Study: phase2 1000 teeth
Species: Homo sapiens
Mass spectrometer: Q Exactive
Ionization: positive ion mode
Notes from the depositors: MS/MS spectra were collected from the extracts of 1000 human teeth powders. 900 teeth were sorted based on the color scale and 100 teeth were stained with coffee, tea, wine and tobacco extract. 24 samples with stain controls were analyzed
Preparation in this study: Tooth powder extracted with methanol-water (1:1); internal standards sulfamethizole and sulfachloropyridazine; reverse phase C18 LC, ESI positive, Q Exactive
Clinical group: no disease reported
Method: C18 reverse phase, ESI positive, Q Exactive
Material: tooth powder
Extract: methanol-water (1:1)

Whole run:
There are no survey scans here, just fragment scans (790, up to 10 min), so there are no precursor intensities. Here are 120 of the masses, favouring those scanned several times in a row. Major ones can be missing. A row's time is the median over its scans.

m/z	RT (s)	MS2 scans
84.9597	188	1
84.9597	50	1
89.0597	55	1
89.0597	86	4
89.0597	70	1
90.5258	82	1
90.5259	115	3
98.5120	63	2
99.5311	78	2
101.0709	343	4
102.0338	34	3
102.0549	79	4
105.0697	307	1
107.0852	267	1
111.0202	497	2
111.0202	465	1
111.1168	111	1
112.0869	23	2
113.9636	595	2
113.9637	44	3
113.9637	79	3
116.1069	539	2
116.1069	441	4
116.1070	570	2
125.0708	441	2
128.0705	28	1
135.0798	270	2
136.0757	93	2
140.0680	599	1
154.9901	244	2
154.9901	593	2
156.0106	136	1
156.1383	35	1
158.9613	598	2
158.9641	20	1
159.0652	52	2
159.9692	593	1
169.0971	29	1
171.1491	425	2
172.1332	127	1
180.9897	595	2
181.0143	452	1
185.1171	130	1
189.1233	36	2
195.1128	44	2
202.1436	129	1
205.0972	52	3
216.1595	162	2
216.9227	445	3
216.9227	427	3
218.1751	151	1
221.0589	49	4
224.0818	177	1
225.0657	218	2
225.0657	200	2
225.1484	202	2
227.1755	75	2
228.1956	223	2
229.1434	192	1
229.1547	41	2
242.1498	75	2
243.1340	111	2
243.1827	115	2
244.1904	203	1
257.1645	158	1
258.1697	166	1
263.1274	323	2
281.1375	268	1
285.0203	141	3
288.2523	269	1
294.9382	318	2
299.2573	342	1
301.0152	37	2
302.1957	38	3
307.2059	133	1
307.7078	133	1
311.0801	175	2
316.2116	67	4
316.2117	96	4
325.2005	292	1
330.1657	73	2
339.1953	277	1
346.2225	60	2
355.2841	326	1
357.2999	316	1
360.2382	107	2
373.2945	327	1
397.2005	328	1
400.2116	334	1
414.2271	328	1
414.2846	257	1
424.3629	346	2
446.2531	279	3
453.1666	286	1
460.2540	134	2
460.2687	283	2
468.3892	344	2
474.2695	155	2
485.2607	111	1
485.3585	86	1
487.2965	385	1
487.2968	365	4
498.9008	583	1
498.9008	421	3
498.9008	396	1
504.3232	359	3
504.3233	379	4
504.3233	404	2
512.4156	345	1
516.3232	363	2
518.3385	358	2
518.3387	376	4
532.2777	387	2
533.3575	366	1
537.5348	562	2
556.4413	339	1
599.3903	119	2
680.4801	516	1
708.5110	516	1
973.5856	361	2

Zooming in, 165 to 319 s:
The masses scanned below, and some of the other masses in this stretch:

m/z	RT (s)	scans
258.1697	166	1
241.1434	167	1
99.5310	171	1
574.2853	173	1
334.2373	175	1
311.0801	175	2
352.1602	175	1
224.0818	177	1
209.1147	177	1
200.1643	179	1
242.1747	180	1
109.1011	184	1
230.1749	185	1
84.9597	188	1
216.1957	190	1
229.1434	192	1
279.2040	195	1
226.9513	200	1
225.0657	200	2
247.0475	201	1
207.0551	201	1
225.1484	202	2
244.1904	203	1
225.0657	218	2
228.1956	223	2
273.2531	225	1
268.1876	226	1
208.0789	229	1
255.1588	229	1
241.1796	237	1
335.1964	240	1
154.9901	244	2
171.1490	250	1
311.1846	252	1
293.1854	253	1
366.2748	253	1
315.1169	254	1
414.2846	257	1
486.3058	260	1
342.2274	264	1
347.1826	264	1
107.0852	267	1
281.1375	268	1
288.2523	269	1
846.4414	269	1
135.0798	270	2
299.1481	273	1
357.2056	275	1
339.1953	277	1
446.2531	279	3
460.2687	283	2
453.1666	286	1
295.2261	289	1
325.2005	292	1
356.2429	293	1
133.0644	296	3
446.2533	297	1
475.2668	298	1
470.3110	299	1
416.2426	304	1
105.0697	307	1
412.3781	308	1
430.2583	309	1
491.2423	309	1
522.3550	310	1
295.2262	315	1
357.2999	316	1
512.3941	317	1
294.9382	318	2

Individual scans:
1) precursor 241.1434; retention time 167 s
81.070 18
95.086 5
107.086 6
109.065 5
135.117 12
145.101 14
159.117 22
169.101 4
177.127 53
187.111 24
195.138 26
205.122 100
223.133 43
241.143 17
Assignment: The ion is C13H21O4+. Estimated probability 1.00.
Peak assignments: m/z 241.143 C13H21O4+ precursor | m/z 223.133 C13H19O3+ | m/z 205.122 C13H17O2+ | m/z 195.138 C12H19O2+ | m/z 187.111 C13H15O+ | m/z 177.127 C12H17O+ | m/z 169.101 C13H13+ | m/z 159.117 C12H15+ | m/z 145.101 C11H13+ | m/z 135.117 C10H15+ | m/z 109.065 C7H9O+ | m/z 107.086 C8H11+ | m/z 95.086 C7H11+ | m/z 81.070 C6H9+

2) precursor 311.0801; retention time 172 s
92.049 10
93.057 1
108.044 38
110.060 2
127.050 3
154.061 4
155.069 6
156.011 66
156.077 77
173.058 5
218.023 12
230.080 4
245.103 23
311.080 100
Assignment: C12H14N4O4S, seen as [M+H]+. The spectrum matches Sulfadimethoxine, COc1cc(NS(=O)(=O)c2ccc(N)cc2)nc(OC)n1 (MSI level 2).
Peak assignments: m/z 311.080 C12H15N4O4S+ precursor | m/z 245.103 C12H13N4O2+ | m/z 218.023 C6H8N3O4S+ | m/z 156.077 C6H10N3O2+ | m/z 156.011 C6H6NO2S+ | m/z 154.061 C6H8N3O2+ | m/z 127.050 C5H7N2O2+ | m/z 110.060 C6H8NO+ | m/z 108.044 C6H6NO+ | m/z 92.049 C6H6N+

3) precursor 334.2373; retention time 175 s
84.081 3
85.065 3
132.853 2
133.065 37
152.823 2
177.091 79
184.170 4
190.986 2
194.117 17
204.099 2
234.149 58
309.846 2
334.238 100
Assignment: C20H32NO3+; most likely C20H31NO3 as [M+H]+. No structure assigned. Estimated probability 0.87.
Peak assignments: m/z 334.238 C20H32NO3+ precursor | m/z 234.149 C14H20NO2+ | m/z 194.117 C11H16NO2+ | m/z 184.170 C11H22NO+ | m/z 177.091 C11H13O2+ | m/z 133.065 C9H9O+

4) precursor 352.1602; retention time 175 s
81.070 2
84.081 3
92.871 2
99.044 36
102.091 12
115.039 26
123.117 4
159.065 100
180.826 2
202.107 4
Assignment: The ion is C14H26NO9+. Estimated probability 0.99.
Peak assignments: m/z 159.065 C7H11O4+ | m/z 123.117 C9H15+ | m/z 115.039 C5H7O3+ | m/z 99.044 C5H7O2+

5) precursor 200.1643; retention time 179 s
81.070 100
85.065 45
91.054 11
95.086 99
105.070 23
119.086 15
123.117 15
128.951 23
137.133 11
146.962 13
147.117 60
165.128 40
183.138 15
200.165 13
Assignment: The ion is C11H22NO2+. Estimated probability 0.96.
Peak assignments: m/z 200.165 C11H22NO2+ precursor | m/z 183.138 C11H19O2+ | m/z 165.128 C11H17O+ | m/z 147.117 C11H15+ | m/z 137.133 C10H17+ | m/z 123.117 C9H15+ | m/z 119.086 C9H11+ | m/z 105.070 C8H9+ | m/z 95.086 C7H11+ | m/z 91.054 C7H7+ | m/z 85.065 C5H9O+ | m/z 81.070 C6H9+

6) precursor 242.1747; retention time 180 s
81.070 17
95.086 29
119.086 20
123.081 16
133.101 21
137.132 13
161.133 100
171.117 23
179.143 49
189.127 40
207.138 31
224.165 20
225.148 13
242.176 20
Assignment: The ion is C13H24NO3+. Estimated probability 0.99.
Peak assignments: m/z 242.176 C13H24NO3+ precursor | m/z 225.148 C13H21O3+ | m/z 224.165 C13H22NO2+ | m/z 207.138 C13H19O2+ | m/z 189.127 C13H17O+ | m/z 179.143 C12H19O+ | m/z 171.117 C13H15+ | m/z 161.133 C12H17+ | m/z 137.132 C10H17+ | m/z 133.101 C10H13+ | m/z 123.081 C8H11O+ | m/z 119.086 C9H11+ | m/z 95.086 C7H11+ | m/z 81.070 C6H9+

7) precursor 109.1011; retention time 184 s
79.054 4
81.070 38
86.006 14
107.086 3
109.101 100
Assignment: The ion is C8H13+. Estimated probability 1.00.
Chance of each structure for C8H14O [M+H-H2O]+: bicyclo[4.2.0]octan-1-ol, OC12CCCCC1CC2, p=7% | 1-prop-1-enylcyclopentan-1-ol, CC=CC1(O)CCCC1, p=3% | something else, p=90%
Peak assignments: m/z 109.101 C8H13+ precursor | m/z 81.070 C6H9+ | m/z 79.054 C6H7+

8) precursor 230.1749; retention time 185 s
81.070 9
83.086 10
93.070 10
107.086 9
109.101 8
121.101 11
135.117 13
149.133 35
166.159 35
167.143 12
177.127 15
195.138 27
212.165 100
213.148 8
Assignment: C12H24NO3+; most likely C12H23NO3 as [M+H]+. No structure assigned. Estimated probability 0.98.
Chance of each structure for C12H23NO3 [M+H]+: 12-amino-12-oxododecanoic acid, NC(=O)CCCCCCCCCCC(=O)O (in silico), p=21% | something else, p=79%
Peak assignments: m/z 213.148 C12H21O3+ | m/z 212.165 C12H22NO2+ | m/z 195.138 C12H19O2+ | m/z 177.127 C12H17O+ | m/z 167.143 C11H19O+ | m/z 166.159 C11H20N+ | m/z 149.133 C11H17+ | m/z 135.117 C10H15+ | m/z 121.101 C9H13+ | m/z 109.101 C8H13+ | m/z 107.086 C8H11+ | m/z 93.070 C7H9+ | m/z 83.086 C6H11+ | m/z 81.070 C6H9+

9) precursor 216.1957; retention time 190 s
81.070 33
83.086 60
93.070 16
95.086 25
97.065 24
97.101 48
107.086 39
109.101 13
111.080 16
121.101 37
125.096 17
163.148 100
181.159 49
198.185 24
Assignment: The ion is C12H26NO2+. Estimated probability 1.00.
Peak assignments: m/z 198.185 C12H24NO+ | m/z 181.159 C12H21O+ | m/z 163.148 C12H19+ | m/z 121.101 C9H13+ | m/z 111.080 C7H11O+ | m/z 109.101 C8H13+ | m/z 107.086 C8H11+ | m/z 97.101 C7H13+ | m/z 97.065 C6H9O+ | m/z 95.086 C7H11+ | m/z 93.070 C7H9+ | m/z 83.086 C6H11+ | m/z 81.070 C6H9+

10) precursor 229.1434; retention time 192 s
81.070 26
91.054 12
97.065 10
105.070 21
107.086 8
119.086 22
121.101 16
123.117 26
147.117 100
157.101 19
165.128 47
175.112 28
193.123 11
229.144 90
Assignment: Level 3: C12H20O4 | [M+H]+ | FA 12:2;O2 or isomer. Only the carbons, unsaturation and extra oxygens of the chain are known.
Peak assignments: m/z 229.144 C12H21O4+ precursor | m/z 193.123 C12H17O2+ | m/z 175.112 C12H15O+ | m/z 165.128 C11H17O+ | m/z 157.101 C12H13+ | m/z 147.117 C11H15+ | m/z 123.117 C9H15+ | m/z 121.101 C9H13+ | m/z 119.086 C9H11+ | m/z 107.086 C8H11+ | m/z 105.070 C8H9+ | m/z 97.065 C6H9O+ | m/z 91.054 C7H7+ | m/z 81.070 C6H9+

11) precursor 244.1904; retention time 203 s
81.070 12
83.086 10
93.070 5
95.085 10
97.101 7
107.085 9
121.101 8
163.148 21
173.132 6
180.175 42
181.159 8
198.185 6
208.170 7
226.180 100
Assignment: C13H26NO3+; most likely C13H25NO3 as [M+H]+. No structure assigned. Estimated probability 0.99. Likely class: Fatty Acyls.
Chance of each structure for C13H25NO3 [M+H]+: 13-amino-13-oxotridecanoic acid, NC(=O)CCCCCCCCCCCC(=O)O (in silico), p=21% | something else, p=79%
Peak assignments: m/z 226.180 C13H24NO2+ | m/z 208.170 C13H22NO+ | m/z 198.185 C12H24NO+ | m/z 181.159 C12H21O+ | m/z 180.175 C12H22N+ | m/z 173.132 C13H17+ | m/z 163.148 C12H19+ | m/z 121.101 C9H13+ | m/z 107.085 C8H11+ | m/z 97.101 C7H13+ | m/z 95.085 C7H11+ | m/z 93.070 C7H9+ | m/z 83.086 C6H11+ | m/z 81.070 C6H9+

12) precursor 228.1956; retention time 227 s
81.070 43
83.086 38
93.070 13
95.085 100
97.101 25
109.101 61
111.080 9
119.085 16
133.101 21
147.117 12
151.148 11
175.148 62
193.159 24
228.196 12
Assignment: The ion is C13H26NO2+. Estimated probability 1.00.
Peak assignments: m/z 228.196 C13H26NO2+ precursor | m/z 193.159 C13H21O+ | m/z 175.148 C13H19+ | m/z 151.148 C11H19+ | m/z 147.117 C11H15+ | m/z 133.101 C10H13+ | m/z 119.085 C9H11+ | m/z 111.080 C7H11O+ | m/z 109.101 C8H13+ | m/z 97.101 C7H13+ | m/z 95.085 C7H11+ | m/z 93.070 C7H9+ | m/z 83.086 C6H11+ | m/z 81.070 C6H9+

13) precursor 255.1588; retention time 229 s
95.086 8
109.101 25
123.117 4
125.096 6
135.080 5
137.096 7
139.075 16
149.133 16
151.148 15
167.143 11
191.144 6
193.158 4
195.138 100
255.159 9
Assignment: The ion is C14H23O4+. Estimated probability 0.99.
Peak assignments: m/z 255.159 C14H23O4+ precursor | m/z 195.138 C12H19O2+ | m/z 191.144 C13H19O+ | m/z 167.143 C11H19O+ | m/z 151.148 C11H19+ | m/z 149.133 C11H17+ | m/z 139.075 C8H11O2+ | m/z 137.096 C9H13O+ | m/z 135.080 C9H11O+ | m/z 125.096 C8H13O+ | m/z 109.101 C8H13+ | m/z 95.086 C7H11+

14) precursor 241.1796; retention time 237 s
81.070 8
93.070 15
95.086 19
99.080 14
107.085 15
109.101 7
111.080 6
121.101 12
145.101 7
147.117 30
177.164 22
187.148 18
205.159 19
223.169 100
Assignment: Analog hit: FA 18:2;O | [M+H]+ | delta -56.0626 | -C4H8. That gives C14H24O3 ([M+H]+). Probably C4H8 fewer (shorter chain); the site is not known. Treat the relationship as a lead only.
Peak assignments: m/z 223.169 C14H23O2+ | m/z 205.159 C14H21O+ | m/z 187.148 C14H19+ | m/z 177.164 C13H21+ | m/z 147.117 C11H15+ | m/z 145.101 C11H13+ | m/z 121.101 C9H13+ | m/z 111.080 C7H11O+ | m/z 109.101 C8H13+ | m/z 107.085 C8H11+ | m/z 99.080 C6H11O+ | m/z 95.086 C7H11+ | m/z 93.070 C7H9+ | m/z 81.070 C6H9+

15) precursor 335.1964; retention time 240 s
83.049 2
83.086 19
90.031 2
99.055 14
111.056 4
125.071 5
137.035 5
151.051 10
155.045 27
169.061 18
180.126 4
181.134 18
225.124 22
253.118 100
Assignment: C18H27N2O4+; most likely C18H26N2O4 as [M+H]+. No structure assigned. Estimated probability 0.96.
Peak assignments: m/z 253.118 C12H17N2O4+ | m/z 225.124 C11H17N2O3+ | m/z 181.134 C10H17N2O+ | m/z 169.061 C7H9N2O3+ | m/z 155.045 C6H7N2O3+ | m/z 151.051 C7H7N2O2+ | m/z 137.035 C6H5N2O2+ | m/z 125.071 C6H9N2O+ | m/z 99.055 C4H7N2O+ | m/z 83.086 C6H11+

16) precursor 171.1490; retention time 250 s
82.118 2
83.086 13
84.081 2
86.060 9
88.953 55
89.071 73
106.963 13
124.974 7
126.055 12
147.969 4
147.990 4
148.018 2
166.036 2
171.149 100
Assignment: C9H19N2O+; most likely C9H18N2O as [M+H]+. No structure assigned. Estimated probability 0.94.
Chance of each structure for C9H18N2O [M+H]+: 2-amino-N-cyclohexylpropanamide, CC(N)C(=O)NC1CCCCC1, p=14% | 1-Cyclohexyl-3-ethylurea, CCNC(=O)NC1CCCCC1, p=6% | something else, p=80%
Peak assignments: m/z 171.149 C9H19N2O+ precursor | m/z 89.071 C3H9N2O+ | m/z 86.060 C4H8NO+ | m/z 83.086 C6H11+

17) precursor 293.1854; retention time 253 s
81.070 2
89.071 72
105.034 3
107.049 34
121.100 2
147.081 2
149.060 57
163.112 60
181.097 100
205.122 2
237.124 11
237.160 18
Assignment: The ion is C16H25N2O3+. Estimated probability 0.96.
Peak assignments: m/z 237.160 C13H21N2O2+ | m/z 237.124 C12H17N2O3+ | m/z 181.097 C9H13N2O2+ | m/z 163.112 C11H15O+ | m/z 149.060 C9H9O2+ | m/z 107.049 C7H7O+ | m/z 89.071 C3H9N2O+

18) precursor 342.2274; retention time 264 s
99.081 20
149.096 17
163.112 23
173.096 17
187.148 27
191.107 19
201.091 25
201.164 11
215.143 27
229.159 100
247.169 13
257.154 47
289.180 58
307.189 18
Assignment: C18H32NO5+; most likely C18H28O5 as [M+NH4]+. No structure assigned. Estimated probability 0.97.
Chance of each structure for C18H28O5 [M+NH4]+: CC=C(C)C1CC=C(C)C(O)CC(=O)CC(OC)C(C)C(=O)O1, p=12% | something else, p=88%
Peak assignments: m/z 307.189 C18H27O4+ | m/z 289.180 C18H25O3+ | m/z 257.154 C17H21O2+ | m/z 247.169 C16H23O2+ | m/z 229.159 C16H21O+ | m/z 215.143 C15H19O+ | m/z 201.164 C15H21+ | m/z 187.148 C14H19+ | m/z 173.096 C12H13O+ | m/z 163.112 C11H15O+ | m/z 149.096 C10H13O+ | m/z 99.081 C6H11O+

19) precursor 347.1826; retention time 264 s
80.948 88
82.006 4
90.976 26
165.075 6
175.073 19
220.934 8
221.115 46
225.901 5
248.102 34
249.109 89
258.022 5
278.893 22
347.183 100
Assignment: Comes out with scan 18, and together they fit one molecule, C18H28O5, as [M+NH4]+ there and [M+Na]+ here. So this ion is probably C18H28NaO5+.
Peak assignments: m/z 347.183 C18H28NaO5+ precursor | m/z 249.109 C12H18NaO4+ | m/z 248.102 C12H17NaO4+• | m/z 221.115 C11H18NaO3+ | m/z 175.073 C9H12NaO2+ | m/z 165.075 C6H13O5+

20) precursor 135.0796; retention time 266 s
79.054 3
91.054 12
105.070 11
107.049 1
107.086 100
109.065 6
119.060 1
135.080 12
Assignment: The ion is C9H11O+. May be an in-source fragment. Estimated probability 1.00.
Peak assignments: m/z 135.080 C9H11O+ precursor | m/z 109.065 C7H9O+ | m/z 107.086 C8H11+ | m/z 105.070 C8H9+ | m/z 91.054 C7H7+

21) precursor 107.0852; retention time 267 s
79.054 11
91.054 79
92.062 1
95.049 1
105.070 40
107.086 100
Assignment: The ion is C8H11+. Estimated probability 1.00.
Chance of each structure for C8H12O [M+H-H2O]+: 2,5-dimethylcyclohexa-2,4-dien-1-ol, CC1=CC=C(C)C(O)C1, p=7% | 1,5-dimethylcyclohexa-2,4-dien-1-ol, CC1=CC=CC(C)(O)C1, p=6% | 1,4-dimethylcyclohexa-2,4-dien-1-ol, CC1=CCC(C)(O)C=C1, p=5% | something else, p=82%
Peak assignments: m/z 107.086 C8H11+ precursor | m/z 91.054 C7H7+ | m/z 79.054 C6H7+

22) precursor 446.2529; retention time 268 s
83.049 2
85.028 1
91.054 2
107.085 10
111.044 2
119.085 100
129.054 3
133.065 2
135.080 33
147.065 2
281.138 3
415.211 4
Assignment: C25H36NO6+; most likely C25H32O6 as [M+NH4]+. No structure assigned. Estimated probability 0.90.
Chance of each structure for C25H32O6 [M+NH4]+: Cc1ccc(C2OC(C(O)CO)C3OC(c4ccc(C)c(C)c4)OC(C)C3O2)cc1C, p=13% | Cc1ccc(C2OC3COC(c4ccc(C(C)C)cc4)OC3C(C(O)CO)O2)cc1C, p=9% | Cc1ccc(C2OCC3OC(c4ccc(C(C)C)cc4)OC(C(O)CO)C3O2)cc1C, p=5% | something else, p=73%
Peak assignments: m/z 415.211 C24H31O6+ | m/z 135.080 C9H11O+ | m/z 119.085 C9H11+ | m/z 107.085 C8H11+

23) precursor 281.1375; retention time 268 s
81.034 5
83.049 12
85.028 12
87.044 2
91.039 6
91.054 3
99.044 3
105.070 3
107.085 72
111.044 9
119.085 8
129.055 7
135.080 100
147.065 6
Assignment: The ion is C15H21O5+. Estimated probability 0.99.
Chance of each structure for C15H22O6 [M+H-H2O]+: Cc1ccc(C2OC(CO)C(O)C(C(O)CO)O2)cc1C, p=9% | Cc1ccc(C2OCC(O)C(C(O)C(O)CO)O2)c(C)c1, p=5% | something else, p=86%
Peak assignments: m/z 147.065 C6H11O4+ | m/z 135.080 C9H11O+ | m/z 129.055 C6H9O3+ | m/z 119.085 C9H11+ | m/z 111.044 C6H7O2+ | m/z 107.085 C8H11+ | m/z 91.039 C3H7O3+ | m/z 85.028 C4H5O2+ | m/z 83.049 C5H7O+ | m/z 81.034 C5H5O+

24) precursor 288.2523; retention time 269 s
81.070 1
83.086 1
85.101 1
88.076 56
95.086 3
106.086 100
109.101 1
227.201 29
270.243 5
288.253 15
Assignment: [M+H]+ of Lauryl diethanolamide (C16H33NO3); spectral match. CCCCCCCCCCCC(=O)N(CCO)CCO The spectrum does not place double bonds or branches.
Peak assignments: m/z 288.253 C16H34NO3+ precursor | m/z 270.243 C16H32NO2+ | m/z 227.201 C14H27O2+ | m/z 109.101 C8H13+ | m/z 106.086 C4H12NO2+ | m/z 95.086 C7H11+ | m/z 88.076 C4H10NO+ | m/z 85.101 C6H13+ | m/z 83.086 C6H11+ | m/z 81.070 C6H9+

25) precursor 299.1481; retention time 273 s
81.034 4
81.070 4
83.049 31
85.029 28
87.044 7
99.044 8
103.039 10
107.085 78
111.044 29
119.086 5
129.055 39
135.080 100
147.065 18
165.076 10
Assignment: C15H23O6+; most likely C15H22O6 as [M+H]+. No structure assigned. Estimated probability 0.95.
Chance of each structure for C15H22O6 [M+H]+: Cc1ccc(C2OCC(O)C(C(O)C(O)CO)O2)cc1C, p=14% | Cc1ccc(C2OC(CO)C(O)C(C(O)CO)O2)cc1C, p=11% | Cc1ccc(C2OCC(O)C(C(O)C(O)CO)O2)c(C)c1, p=5% | something else, p=70%
Peak assignments: m/z 165.076 C6H13O5+ | m/z 147.065 C6H11O4+ | m/z 135.080 C9H11O+ | m/z 129.055 C6H9O3+ | m/z 119.086 C9H11+ | m/z 111.044 C6H7O2+ | m/z 107.085 C8H11+ | m/z 103.039 C4H7O3+ | m/z 99.044 C5H7O2+ | m/z 87.044 C4H7O2+ | m/z 85.029 C4H5O2+ | m/z 83.049 C5H7O+ | m/z 81.034 C5H5O+

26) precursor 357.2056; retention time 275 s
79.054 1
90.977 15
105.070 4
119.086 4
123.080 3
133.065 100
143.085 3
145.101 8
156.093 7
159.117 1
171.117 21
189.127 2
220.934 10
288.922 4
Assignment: The ion is C22H29O4+. Estimated probability 0.98.
Peak assignments: m/z 171.117 C13H15+ | m/z 145.101 C11H13+ | m/z 133.065 C9H9O+ | m/z 119.086 C9H11+

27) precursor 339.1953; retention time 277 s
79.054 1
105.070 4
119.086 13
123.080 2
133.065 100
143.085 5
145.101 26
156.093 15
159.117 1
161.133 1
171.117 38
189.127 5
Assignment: The ion is C22H27O3+. Estimated probability 1.00.
Peak assignments: m/z 189.127 C13H17O+ | m/z 171.117 C13H15+ | m/z 156.093 C12H12+• | m/z 145.101 C11H13+ | m/z 143.085 C11H11+ | m/z 133.065 C9H9O+ | m/z 119.086 C9H11+

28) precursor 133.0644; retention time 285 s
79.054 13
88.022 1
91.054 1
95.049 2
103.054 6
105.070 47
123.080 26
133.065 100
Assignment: The ion is C9H9O+. Estimated probability 1.00.
Peak assignments: m/z 133.065 C9H9O+ precursor | m/z 105.070 C8H9+ | m/z 103.054 C8H7+ | m/z 79.054 C6H7+

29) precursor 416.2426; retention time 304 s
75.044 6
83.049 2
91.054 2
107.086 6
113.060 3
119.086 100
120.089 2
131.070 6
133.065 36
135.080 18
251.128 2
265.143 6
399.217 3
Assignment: C24H34NO5+; most likely C24H30O5 as [M+NH4]+. No structure assigned. Estimated probability 0.96.
Peak assignments: m/z 265.143 C15H21O4+ | m/z 135.080 C9H11O+ | m/z 133.065 C9H9O+ | m/z 131.070 C6H11O3+ | m/z 119.086 C9H11+ | m/z 107.086 C8H11+ | m/z 75.044 C3H7O2+

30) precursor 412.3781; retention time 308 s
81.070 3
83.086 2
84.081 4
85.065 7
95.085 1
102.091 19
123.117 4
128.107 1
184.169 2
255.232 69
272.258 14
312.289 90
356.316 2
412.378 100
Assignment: C25H50NO3+; most likely C25H49NO3 as [M+H]+. No structure assigned. Estimated probability 0.90.
Chance of each structure for C25H49NO3 [M+H]+: CCCCCCCCCCCCCC(=O)OCCN1C(C)(C)CC(O)CC1(C)C (in silico), p=18% | something else, p=82%
Peak assignments: m/z 412.378 C25H50NO3+ precursor | m/z 312.289 C19H38NO2+ | m/z 272.258 C16H34NO2+ | m/z 255.232 C16H31O2+ | m/z 123.117 C9H15+ | m/z 102.091 C5H12NO+ | m/z 85.065 C5H9O+ | m/z 84.081 C5H10N+

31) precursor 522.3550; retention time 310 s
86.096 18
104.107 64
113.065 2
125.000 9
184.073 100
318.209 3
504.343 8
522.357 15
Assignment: Fragments are those of a lysophosphatidylcholine. Mass fits LPC 18:1, C26H52NO7P, as [M+H]+.
Peak assignments: m/z 522.357 C26H53NO7P+ precursor | m/z 504.343 C26H51NO6P+ | m/z 184.073 C5H15NO4P+ | m/z 125.000 C2H6O4P+ | m/z 104.107 C5H14NO+ | m/z 86.096 C5H12N+

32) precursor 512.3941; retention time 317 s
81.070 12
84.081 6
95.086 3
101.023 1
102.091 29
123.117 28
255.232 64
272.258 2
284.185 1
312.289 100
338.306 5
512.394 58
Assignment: Tentative composition C29H54NO6+. Estimated probability 0.77.
Peak assignments: m/z 512.394 C29H54NO6+ precursor | m/z 338.306 C21H40NO2+ | m/z 312.289 C19H38NO2+ | m/z 255.232 C16H31O2+ | m/z 123.117 C9H15+ | m/z 102.091 C5H12NO+ | m/z 84.081 C5H10N+ | m/z 81.070 C6H9+

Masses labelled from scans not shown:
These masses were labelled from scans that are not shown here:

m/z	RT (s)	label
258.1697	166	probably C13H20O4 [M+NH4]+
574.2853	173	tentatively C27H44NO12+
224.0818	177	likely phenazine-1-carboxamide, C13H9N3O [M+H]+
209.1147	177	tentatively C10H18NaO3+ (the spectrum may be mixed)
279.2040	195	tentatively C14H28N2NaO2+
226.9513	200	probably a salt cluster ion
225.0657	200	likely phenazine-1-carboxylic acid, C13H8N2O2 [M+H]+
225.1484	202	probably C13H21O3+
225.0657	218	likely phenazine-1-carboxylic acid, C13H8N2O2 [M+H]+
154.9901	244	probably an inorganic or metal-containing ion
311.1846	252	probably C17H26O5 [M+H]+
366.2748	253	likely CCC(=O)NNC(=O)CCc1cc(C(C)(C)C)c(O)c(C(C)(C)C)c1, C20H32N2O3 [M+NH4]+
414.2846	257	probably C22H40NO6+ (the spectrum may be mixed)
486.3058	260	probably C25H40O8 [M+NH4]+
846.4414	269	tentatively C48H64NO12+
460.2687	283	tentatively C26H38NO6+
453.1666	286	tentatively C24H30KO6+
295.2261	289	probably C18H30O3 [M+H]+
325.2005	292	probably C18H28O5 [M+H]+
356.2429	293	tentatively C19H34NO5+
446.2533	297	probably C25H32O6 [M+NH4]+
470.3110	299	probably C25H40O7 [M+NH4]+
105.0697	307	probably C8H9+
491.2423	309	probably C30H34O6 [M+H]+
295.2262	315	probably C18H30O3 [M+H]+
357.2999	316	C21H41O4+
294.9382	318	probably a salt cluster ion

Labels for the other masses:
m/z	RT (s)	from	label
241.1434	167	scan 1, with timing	probably [M+H]+ of the molecule that gives 258.1697 (C13H20O4)
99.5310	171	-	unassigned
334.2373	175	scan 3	probably C20H31NO3 [M+H]+
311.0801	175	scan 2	putatively Sulfadimethoxine, C12H14N4O4S [M+H]+, often an added standard
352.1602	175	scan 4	C14H26NO9+
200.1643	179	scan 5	C11H22NO2+
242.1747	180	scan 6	C13H24NO3+
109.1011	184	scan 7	C8H13+
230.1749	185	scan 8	probably C12H23NO3 [M+H]+
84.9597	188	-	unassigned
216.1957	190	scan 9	C12H26NO2+
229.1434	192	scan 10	tentatively FA 12:2;O2 or an isomer, C12H20O4 [M+H]+
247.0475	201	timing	probably [M+Na]+ of the molecule that gives 225.0657 (likely phenazine-1-carboxylic acid)
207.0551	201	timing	probably [M+H-H2O]+ of the molecule that gives 225.0657 (likely phenazine-1-carboxylic acid)
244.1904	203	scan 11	probably C13H25NO3 [M+H]+
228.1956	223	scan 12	C13H26NO2+
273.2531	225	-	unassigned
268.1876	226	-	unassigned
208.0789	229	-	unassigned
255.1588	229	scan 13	C14H23O4+
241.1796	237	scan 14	probably C14H24O3 [M+H]+
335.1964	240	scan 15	probably C18H26N2O4 [M+H]+
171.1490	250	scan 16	probably C9H18N2O [M+H]+
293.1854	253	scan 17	C16H25N2O3+
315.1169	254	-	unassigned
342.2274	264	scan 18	probably C18H28O5 [M+NH4]+
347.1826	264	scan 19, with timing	probably [M+Na]+ of the molecule that gives 342.2274 (C18H28O5)
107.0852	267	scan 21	C8H11+
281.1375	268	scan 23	C15H21O5+
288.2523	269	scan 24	putatively Lauryl diethanolamide or an isomer, C16H33NO3 [M+H]+, usually a lab contaminant
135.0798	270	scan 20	C9H11O+
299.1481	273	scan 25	probably C15H22O6 [M+H]+
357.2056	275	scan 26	C22H29O4+
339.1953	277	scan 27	C22H27O3+
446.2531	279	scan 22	probably C25H32O6 [M+NH4]+
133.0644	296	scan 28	C9H9O+
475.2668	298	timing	probably [M+Na]+ of the molecule that gives 470.3110 (C25H40O7)
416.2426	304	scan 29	probably C24H30O5 [M+NH4]+
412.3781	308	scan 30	probably C25H49NO3 [M+H]+
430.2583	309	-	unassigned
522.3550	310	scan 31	LPC 18:1, C26H52NO7P [M+H]+
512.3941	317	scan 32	tentatively C29H54NO6+

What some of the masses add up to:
- At 166 s, 2 masses probably come from one molecule, C13H20O4: 258.1697 [M+NH4]+ and 241.1434 [M+H]+.
- At 200 s, 3 masses probably come from one molecule, likely phenazine-1-carboxylic acid (C13H8N2O2): 225.0657 [M+H]+, 247.0475 [M+Na]+ and 207.0551 [M+H-H2O]+.
- At 264 s, 2 masses probably come from one molecule, C18H28O5: 342.2274 [M+NH4]+ and 347.1826 [M+Na]+.
- At 299 s, 2 masses probably come from one molecule, C25H40O7: 470.3110 [M+NH4]+ and 475.2668 [M+Na]+.